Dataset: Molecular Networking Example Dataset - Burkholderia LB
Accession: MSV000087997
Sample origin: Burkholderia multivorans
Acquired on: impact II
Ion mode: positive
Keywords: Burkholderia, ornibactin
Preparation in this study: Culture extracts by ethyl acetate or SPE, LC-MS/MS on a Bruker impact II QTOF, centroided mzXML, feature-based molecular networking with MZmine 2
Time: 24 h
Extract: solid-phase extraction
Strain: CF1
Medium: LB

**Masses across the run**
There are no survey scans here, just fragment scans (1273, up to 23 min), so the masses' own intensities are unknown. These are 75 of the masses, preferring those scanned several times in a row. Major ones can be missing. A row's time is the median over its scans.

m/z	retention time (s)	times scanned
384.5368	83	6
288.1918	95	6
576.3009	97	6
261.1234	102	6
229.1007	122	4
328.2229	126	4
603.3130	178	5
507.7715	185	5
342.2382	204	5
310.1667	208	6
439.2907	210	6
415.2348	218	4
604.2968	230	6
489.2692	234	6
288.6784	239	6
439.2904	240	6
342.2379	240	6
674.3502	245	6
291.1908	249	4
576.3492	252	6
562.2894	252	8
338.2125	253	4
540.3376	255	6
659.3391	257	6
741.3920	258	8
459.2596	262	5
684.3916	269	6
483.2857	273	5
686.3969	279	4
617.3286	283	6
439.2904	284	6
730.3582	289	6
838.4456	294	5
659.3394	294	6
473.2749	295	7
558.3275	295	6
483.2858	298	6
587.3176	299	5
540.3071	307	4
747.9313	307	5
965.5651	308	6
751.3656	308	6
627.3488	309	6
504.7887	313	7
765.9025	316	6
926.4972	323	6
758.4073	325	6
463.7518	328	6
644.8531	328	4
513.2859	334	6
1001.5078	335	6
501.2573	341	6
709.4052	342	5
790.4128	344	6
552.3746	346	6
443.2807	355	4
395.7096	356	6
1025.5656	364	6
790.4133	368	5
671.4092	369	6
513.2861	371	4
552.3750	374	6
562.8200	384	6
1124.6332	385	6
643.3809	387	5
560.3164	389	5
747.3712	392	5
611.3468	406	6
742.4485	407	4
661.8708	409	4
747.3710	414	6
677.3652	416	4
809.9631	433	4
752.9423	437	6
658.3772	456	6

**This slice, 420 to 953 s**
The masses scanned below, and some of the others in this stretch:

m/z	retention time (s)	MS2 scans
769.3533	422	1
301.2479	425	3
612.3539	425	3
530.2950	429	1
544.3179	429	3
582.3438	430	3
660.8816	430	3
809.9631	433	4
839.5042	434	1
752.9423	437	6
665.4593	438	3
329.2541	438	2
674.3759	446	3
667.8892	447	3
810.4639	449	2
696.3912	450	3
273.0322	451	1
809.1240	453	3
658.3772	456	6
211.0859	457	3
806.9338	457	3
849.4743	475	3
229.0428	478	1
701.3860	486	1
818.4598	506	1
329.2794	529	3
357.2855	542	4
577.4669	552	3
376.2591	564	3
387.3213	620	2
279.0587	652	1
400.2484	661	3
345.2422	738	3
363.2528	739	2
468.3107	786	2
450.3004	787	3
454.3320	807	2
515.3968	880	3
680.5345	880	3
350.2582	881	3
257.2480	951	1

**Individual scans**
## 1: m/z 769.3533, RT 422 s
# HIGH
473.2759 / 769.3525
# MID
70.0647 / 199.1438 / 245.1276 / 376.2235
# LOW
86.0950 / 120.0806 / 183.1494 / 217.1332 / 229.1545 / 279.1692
Ion C39H50N6NaO9+, likely [M+Na]+ of C39H50N6O9; structure open. Likely class: Polypeptides. Another ion of the same compound would help confirm this.
Fragment ions:
769.3525 precursor
120.0806 C8H10N+
86.0950 C5H12N+
70.0647 C4H8N+

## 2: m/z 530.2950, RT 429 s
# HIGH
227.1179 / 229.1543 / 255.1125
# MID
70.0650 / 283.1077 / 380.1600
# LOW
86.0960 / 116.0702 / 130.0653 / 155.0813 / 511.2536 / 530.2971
Small ions: 130.0653 C9H8N+, 116.0702 C5H10NO2+, 86.0960 C5H12N+, 70.0650 C4H8N+. Often a marker: 70.0650 (proline immonium); isomers are possible. Formula: undetermined. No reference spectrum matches.

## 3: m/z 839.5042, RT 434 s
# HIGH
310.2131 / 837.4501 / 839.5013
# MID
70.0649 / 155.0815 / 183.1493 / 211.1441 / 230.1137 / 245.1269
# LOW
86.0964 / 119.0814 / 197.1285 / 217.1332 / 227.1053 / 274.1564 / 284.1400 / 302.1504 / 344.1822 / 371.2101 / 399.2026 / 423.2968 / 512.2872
Ion C43H67N8O9+, likely [M+H]+ of C43H66N8O9; structure open.
Fragment ions:
839.5013 precursor
302.1504 C16H20N3O3+
284.1400 C16H18N3O2+
217.1332 C13H17N2O+
211.1441 C11H19N2O2+
197.1285 C10H17N2O2+
155.0815 C7H11N2O2+
119.0814 C4H11N2O2+
86.0964 C5H12N+
70.0649 C4H8N+

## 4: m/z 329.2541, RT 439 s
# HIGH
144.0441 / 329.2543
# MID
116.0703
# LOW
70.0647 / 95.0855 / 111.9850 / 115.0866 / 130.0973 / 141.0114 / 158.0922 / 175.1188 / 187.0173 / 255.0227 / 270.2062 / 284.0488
Ion C16H33N4O3+, likely [M+H]+ of C16H32N4O3; structure open. Likely class: Carboxylic acids and derivatives.
Chance of each structure for C16H32N4O3 [M+H]+:
C10:0 N-Acyl Arginine, CCCCCCCCCC(=O)NC(CCCNC(=N)N)C(=O)O (in silico) 13%
other 87%
Fragment ions:
329.2543 precursor
270.2062 C15H28NO3+ loss of CH5N3
175.1188 C6H15N4O2+
158.0922 C6H12N3O2+
144.0441 C9H6NO+
130.0973 C5H12N3O+
116.0703 C5H10NO2+
115.0866 C5H11N2O+
95.0855 C7H11+
70.0647 C4H8N+

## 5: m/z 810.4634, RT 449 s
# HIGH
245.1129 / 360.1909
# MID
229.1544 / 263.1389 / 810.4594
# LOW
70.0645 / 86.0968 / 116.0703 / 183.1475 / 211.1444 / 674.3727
Small ions: 116.0703 C5H10NO2+, 86.0968 C5H12N+, 70.0645 C4H8N+. Formula: undetermined. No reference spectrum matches.

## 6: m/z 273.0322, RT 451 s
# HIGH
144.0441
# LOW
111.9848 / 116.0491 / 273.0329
Ion C13H9N2O3S+, likely [M+H]+ of C13H8N2O3S; structure open. Likely class: Indoles and derivatives.
Chance of each structure for C13H8N2O3S [M+H]+:
Indolokine A5, O=C(O)c1csc(C(=O)c2c[nH]c3ccccc23)n1 48%
1H-indole-3-carbonyl 1,3-thiazole-4-carboxylate, O=C(OC(=O)c1c[nH]c2ccccc12)c1cscn1 8%
other 44%
Fragment ions:
273.0329 precursor
144.0441 C9H6NO+
116.0491 C8H6N+
111.9848 C4H2NOS+

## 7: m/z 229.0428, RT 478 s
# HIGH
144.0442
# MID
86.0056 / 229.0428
Likely Indothiazinone, O=C(c1nccs1)c1c[nH]c2ccccc12 (C12H8N2OS, [M+H]+). Likely class: Indoles and derivatives.
Chance of each structure for C12H8N2OS [M+H]+:
Indothiazinone, O=C(c1nccs1)c1c[nH]c2ccccc12 80%
other 20%
Fragment ions:
229.0428 precursor
144.0442 C9H6NO+ loss of C3H3NS
86.0056 C3H4NS+

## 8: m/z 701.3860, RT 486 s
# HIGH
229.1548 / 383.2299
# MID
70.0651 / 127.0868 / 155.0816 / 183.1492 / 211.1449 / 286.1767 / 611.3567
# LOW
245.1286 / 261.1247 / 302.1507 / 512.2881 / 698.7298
Tentative composition C35H53N6O9+.
Fragment ions:
611.3567 C32H47N6O6+ loss of C3H6O3
286.1767 C13H24N3O4+
245.1286 C14H17N2O2+
229.1548 C11H21N2O3+
211.1449 C11H19N2O2+
155.0816 C7H11N2O2+
127.0868 C6H11N2O+
70.0651 C4H8N+

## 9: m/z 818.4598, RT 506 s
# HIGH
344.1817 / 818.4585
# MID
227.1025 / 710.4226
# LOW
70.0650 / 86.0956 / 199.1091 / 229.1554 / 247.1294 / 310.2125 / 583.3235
Small ions: 86.0956 C5H12N+, 70.0650 C4H8N+. Formula: undetermined. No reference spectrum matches.

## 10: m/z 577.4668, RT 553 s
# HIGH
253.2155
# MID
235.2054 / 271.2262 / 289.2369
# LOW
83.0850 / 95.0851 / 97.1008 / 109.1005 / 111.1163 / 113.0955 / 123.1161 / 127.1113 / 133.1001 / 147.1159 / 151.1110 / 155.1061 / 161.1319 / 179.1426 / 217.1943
The ion is C32H65O8+.
Fragment ions:
289.2369 C16H33O4+
271.2262 C16H31O3+
253.2155 C16H29O2+
235.2054 C16H27O+
217.1943 C16H25+
179.1426 C12H19O+
161.1319 C12H17+
155.1061 C9H15O2+
151.1110 C10H15O+
147.1159 C11H15+
133.1001 C10H13+
127.1113 C8H15O+
123.1161 C9H15+
113.0955 C7H13O+
111.1163 C8H15+
109.1005 C8H13+
97.1008 C7H13+
95.0851 C7H11+
83.0850 C6H11+

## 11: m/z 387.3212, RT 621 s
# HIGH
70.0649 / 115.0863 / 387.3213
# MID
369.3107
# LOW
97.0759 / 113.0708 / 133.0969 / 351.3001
Tentative: 3-hydroxyhexadecanoyl ornithine (C21H42N2O4, [M+H]+), CCCCCCCCCCCCCC(O)CC(=O)NC(CCCN)C(=O)O, or a close isomer. Chain isomers are possible.
Fragment ions:
387.3213 precursor
369.3107 C21H41N2O3+ loss of H2O
351.3001 C21H39N2O2+ loss of 2 H2O
133.0969 C5H13N2O2+
115.0863 C5H11N2O+
113.0708 C5H9N2O+
70.0649 C4H8N+

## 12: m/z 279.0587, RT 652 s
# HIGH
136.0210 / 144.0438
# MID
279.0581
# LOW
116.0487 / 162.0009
Ion C16H11N2OS+, likely [M+H]+ of C16H10N2OS; structure open.
Chance of each structure for C16H10N2OS [M+H]+:
O=C(c1nc2ccccc2s1)c1c[nH]c2ccccc12 (in silico) 21%
other 79%
Fragment ions:
279.0581 precursor
144.0438 C9H6NO+
136.0210 C7H6NS+
116.0487 C8H6N+

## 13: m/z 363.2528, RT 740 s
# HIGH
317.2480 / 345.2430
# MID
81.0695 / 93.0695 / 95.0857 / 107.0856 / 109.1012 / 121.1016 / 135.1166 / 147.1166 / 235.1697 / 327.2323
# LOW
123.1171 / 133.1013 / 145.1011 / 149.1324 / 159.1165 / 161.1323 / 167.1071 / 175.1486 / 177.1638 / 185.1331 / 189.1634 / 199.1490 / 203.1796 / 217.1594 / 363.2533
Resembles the [M+H]+ spectrum of copalic acid (C=C1CCC2C(C)(C)CCCC2(C)C1CCC(C)=CC(=O)O, m/z 305.2475); the precursor differs by +C2H2O2. Likely C22H34O4, observed as [M+H]+. The link is tentative.
Fragment ions:
363.2533 precursor
345.2430 C22H33O3+ loss of H2O
327.2323 C22H31O2+ loss of 2 H2O
317.2480 C21H33O2+ loss of CH2O2
235.1697 C15H23O2+
217.1594 C15H21O+
203.1796 C15H23+
189.1634 C14H21+
177.1638 C13H21+
175.1486 C13H19+
167.1071 C10H15O2+
161.1323 C12H17+
159.1165 C12H15+
149.1324 C11H17+
147.1166 C11H15+
145.1011 C11H13+
135.1166 C10H15+
133.1013 C10H13+
123.1171 C9H15+
121.1016 C9H13+
109.1012 C8H13+
107.0856 C8H11+
95.0857 C7H11+
93.0695 C7H9+
81.0695 C6H9+

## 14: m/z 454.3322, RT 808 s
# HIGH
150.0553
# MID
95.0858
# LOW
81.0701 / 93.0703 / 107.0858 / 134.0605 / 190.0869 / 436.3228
Ion C29H44NO3+, likely [M+H]+ of C29H43NO3; structure open. Likely class: Prenol lipids.
Fragment ions:
436.3228 C29H42NO2+ loss of H2O
190.0869 C11H12NO2+
150.0553 C8H8NO2+
134.0605 C8H8NO+
107.0858 C8H11+
95.0858 C7H11+
93.0703 C7H9+
81.0701 C6H9+

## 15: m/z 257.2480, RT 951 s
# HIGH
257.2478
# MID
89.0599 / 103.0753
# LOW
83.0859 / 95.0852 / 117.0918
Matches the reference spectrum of Ethyl myristate. Formula C16H32O2, ion [M+H]+, structure CCCCCCCCCCCCCC(=O)OCC. Lipid shorthand: FA 14:0 ethyl ester. The spectrum does not place double bonds or branches. Compound class: Lipids and lipid-like molecules / Fatty Acyls.
Fragment ions:
257.2478 precursor
117.0918 C6H13O2+
103.0753 C5H11O2+
95.0852 C7H11+
83.0859 C6H11+

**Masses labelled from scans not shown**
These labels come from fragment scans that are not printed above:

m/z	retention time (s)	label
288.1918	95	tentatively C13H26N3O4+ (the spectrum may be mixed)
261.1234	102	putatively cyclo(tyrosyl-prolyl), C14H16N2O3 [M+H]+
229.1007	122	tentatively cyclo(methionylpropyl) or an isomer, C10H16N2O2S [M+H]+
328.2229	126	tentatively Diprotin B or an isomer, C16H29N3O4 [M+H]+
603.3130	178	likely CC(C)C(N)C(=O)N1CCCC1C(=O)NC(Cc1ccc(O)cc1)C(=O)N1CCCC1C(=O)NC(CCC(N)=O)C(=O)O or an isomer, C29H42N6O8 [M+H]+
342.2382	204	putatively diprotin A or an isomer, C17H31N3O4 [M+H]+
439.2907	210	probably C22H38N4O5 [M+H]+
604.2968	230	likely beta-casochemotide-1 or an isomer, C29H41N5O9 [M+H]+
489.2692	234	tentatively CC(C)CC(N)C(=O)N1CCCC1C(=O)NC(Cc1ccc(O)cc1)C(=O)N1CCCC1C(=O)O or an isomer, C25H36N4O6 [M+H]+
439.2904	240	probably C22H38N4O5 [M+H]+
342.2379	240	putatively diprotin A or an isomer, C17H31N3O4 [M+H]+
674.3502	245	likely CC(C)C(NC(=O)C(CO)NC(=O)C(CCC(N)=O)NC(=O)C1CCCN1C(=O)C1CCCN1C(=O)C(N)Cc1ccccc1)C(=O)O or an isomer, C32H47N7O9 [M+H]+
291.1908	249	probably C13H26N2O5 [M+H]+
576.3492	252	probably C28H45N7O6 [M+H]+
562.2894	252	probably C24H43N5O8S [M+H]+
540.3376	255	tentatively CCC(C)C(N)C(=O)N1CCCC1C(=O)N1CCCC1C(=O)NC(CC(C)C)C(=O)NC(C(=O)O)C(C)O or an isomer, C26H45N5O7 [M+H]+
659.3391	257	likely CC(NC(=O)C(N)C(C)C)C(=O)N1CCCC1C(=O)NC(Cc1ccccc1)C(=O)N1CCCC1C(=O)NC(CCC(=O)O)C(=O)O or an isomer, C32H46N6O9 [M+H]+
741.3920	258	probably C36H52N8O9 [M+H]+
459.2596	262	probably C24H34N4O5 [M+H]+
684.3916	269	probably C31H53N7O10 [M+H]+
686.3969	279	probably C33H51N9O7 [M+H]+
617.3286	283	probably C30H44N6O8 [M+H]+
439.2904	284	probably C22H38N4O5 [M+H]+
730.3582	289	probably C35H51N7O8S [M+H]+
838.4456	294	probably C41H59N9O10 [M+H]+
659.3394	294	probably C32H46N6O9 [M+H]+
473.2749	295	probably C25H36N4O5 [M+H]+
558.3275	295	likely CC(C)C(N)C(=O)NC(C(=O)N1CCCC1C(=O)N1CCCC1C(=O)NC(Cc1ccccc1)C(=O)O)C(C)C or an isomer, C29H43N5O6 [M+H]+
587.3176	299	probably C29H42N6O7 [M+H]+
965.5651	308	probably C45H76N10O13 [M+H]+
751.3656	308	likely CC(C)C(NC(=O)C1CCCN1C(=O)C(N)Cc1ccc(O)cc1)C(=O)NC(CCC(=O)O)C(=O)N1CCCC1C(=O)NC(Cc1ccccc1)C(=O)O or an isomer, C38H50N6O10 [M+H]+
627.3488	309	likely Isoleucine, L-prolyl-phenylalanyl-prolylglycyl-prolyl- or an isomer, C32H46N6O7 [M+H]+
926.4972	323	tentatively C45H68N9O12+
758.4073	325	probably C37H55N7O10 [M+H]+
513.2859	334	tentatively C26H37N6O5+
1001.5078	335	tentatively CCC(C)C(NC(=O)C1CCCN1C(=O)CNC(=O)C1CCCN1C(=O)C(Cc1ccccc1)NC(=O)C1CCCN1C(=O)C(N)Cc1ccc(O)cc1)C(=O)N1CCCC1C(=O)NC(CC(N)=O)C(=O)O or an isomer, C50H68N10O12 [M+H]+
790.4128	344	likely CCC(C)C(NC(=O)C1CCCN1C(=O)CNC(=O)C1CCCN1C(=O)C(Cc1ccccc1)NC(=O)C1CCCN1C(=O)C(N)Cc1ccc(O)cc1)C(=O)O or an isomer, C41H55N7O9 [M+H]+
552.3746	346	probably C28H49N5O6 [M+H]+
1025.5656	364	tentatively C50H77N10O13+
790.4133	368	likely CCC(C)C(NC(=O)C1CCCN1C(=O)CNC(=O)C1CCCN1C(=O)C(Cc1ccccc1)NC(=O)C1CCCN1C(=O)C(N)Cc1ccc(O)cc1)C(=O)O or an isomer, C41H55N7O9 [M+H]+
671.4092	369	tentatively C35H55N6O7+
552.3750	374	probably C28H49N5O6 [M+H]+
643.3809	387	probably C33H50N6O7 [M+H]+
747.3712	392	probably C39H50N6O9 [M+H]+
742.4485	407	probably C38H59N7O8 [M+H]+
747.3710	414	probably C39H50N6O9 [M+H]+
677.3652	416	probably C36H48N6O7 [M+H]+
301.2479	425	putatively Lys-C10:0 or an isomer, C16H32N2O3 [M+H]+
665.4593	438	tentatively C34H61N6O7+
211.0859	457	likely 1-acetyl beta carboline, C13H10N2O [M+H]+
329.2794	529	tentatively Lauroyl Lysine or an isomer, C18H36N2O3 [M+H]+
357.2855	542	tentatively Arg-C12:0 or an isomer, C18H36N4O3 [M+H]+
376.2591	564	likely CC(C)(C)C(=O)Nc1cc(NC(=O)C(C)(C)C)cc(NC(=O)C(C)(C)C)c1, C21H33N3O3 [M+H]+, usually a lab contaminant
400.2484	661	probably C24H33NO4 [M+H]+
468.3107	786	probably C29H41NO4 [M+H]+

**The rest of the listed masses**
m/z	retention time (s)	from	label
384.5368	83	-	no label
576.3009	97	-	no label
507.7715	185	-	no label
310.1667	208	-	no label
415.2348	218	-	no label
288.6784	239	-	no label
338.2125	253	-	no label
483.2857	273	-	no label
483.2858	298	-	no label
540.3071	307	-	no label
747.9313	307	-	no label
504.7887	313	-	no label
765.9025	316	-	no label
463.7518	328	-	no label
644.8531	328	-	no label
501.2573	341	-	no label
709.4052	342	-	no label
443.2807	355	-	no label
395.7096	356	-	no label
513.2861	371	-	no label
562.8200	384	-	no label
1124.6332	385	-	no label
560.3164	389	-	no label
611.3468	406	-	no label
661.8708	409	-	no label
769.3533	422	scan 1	probably C39H50N6O9 [M+Na]+
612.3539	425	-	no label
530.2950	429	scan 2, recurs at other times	no label (perhaps background, or a peak's tail)
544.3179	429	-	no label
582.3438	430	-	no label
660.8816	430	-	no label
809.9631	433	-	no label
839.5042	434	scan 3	probably C43H66N8O9 [M+H]+
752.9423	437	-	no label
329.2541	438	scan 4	probably C16H32N4O3 [M+H]+
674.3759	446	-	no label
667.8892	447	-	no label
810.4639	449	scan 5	no label
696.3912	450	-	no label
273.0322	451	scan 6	probably C13H8N2O3S [M+H]+
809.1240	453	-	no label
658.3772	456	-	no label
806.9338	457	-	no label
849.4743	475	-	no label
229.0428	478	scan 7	likely Indothiazinone, C12H8N2OS [M+H]+
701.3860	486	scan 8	tentatively C35H53N6O9+
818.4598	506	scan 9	no label
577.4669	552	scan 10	C32H65O8+
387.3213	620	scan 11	tentatively 3-hydroxyhexadecanoyl ornithine or an isomer, C21H42N2O4 [M+H]+
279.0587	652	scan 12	probably C16H10N2OS [M+H]+
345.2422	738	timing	probably [M+H-H2O]+ of the molecule that gives 363.2528 (C22H34O4)
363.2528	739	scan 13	probably C22H34O4 [M+H]+
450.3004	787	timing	probably [M+H-H2O]+ of the molecule that gives 468.3107 (C29H41NO4)
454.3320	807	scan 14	probably C29H43NO3 [M+H]+
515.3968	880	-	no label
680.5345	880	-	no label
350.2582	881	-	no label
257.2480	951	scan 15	putatively Ethyl myristate or an isomer, C16H32O2 [M+H]+

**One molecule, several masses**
- At 739 s, 2 masses probably come from one molecule, C22H34O4: 363.2528 [M+H]+ and 345.2422 [M+H-H2O]+.
- At 786 s, 2 masses probably come from one molecule, C29H41NO4: 468.3107 [M+H]+ and 450.3004 [M+H-H2O]+.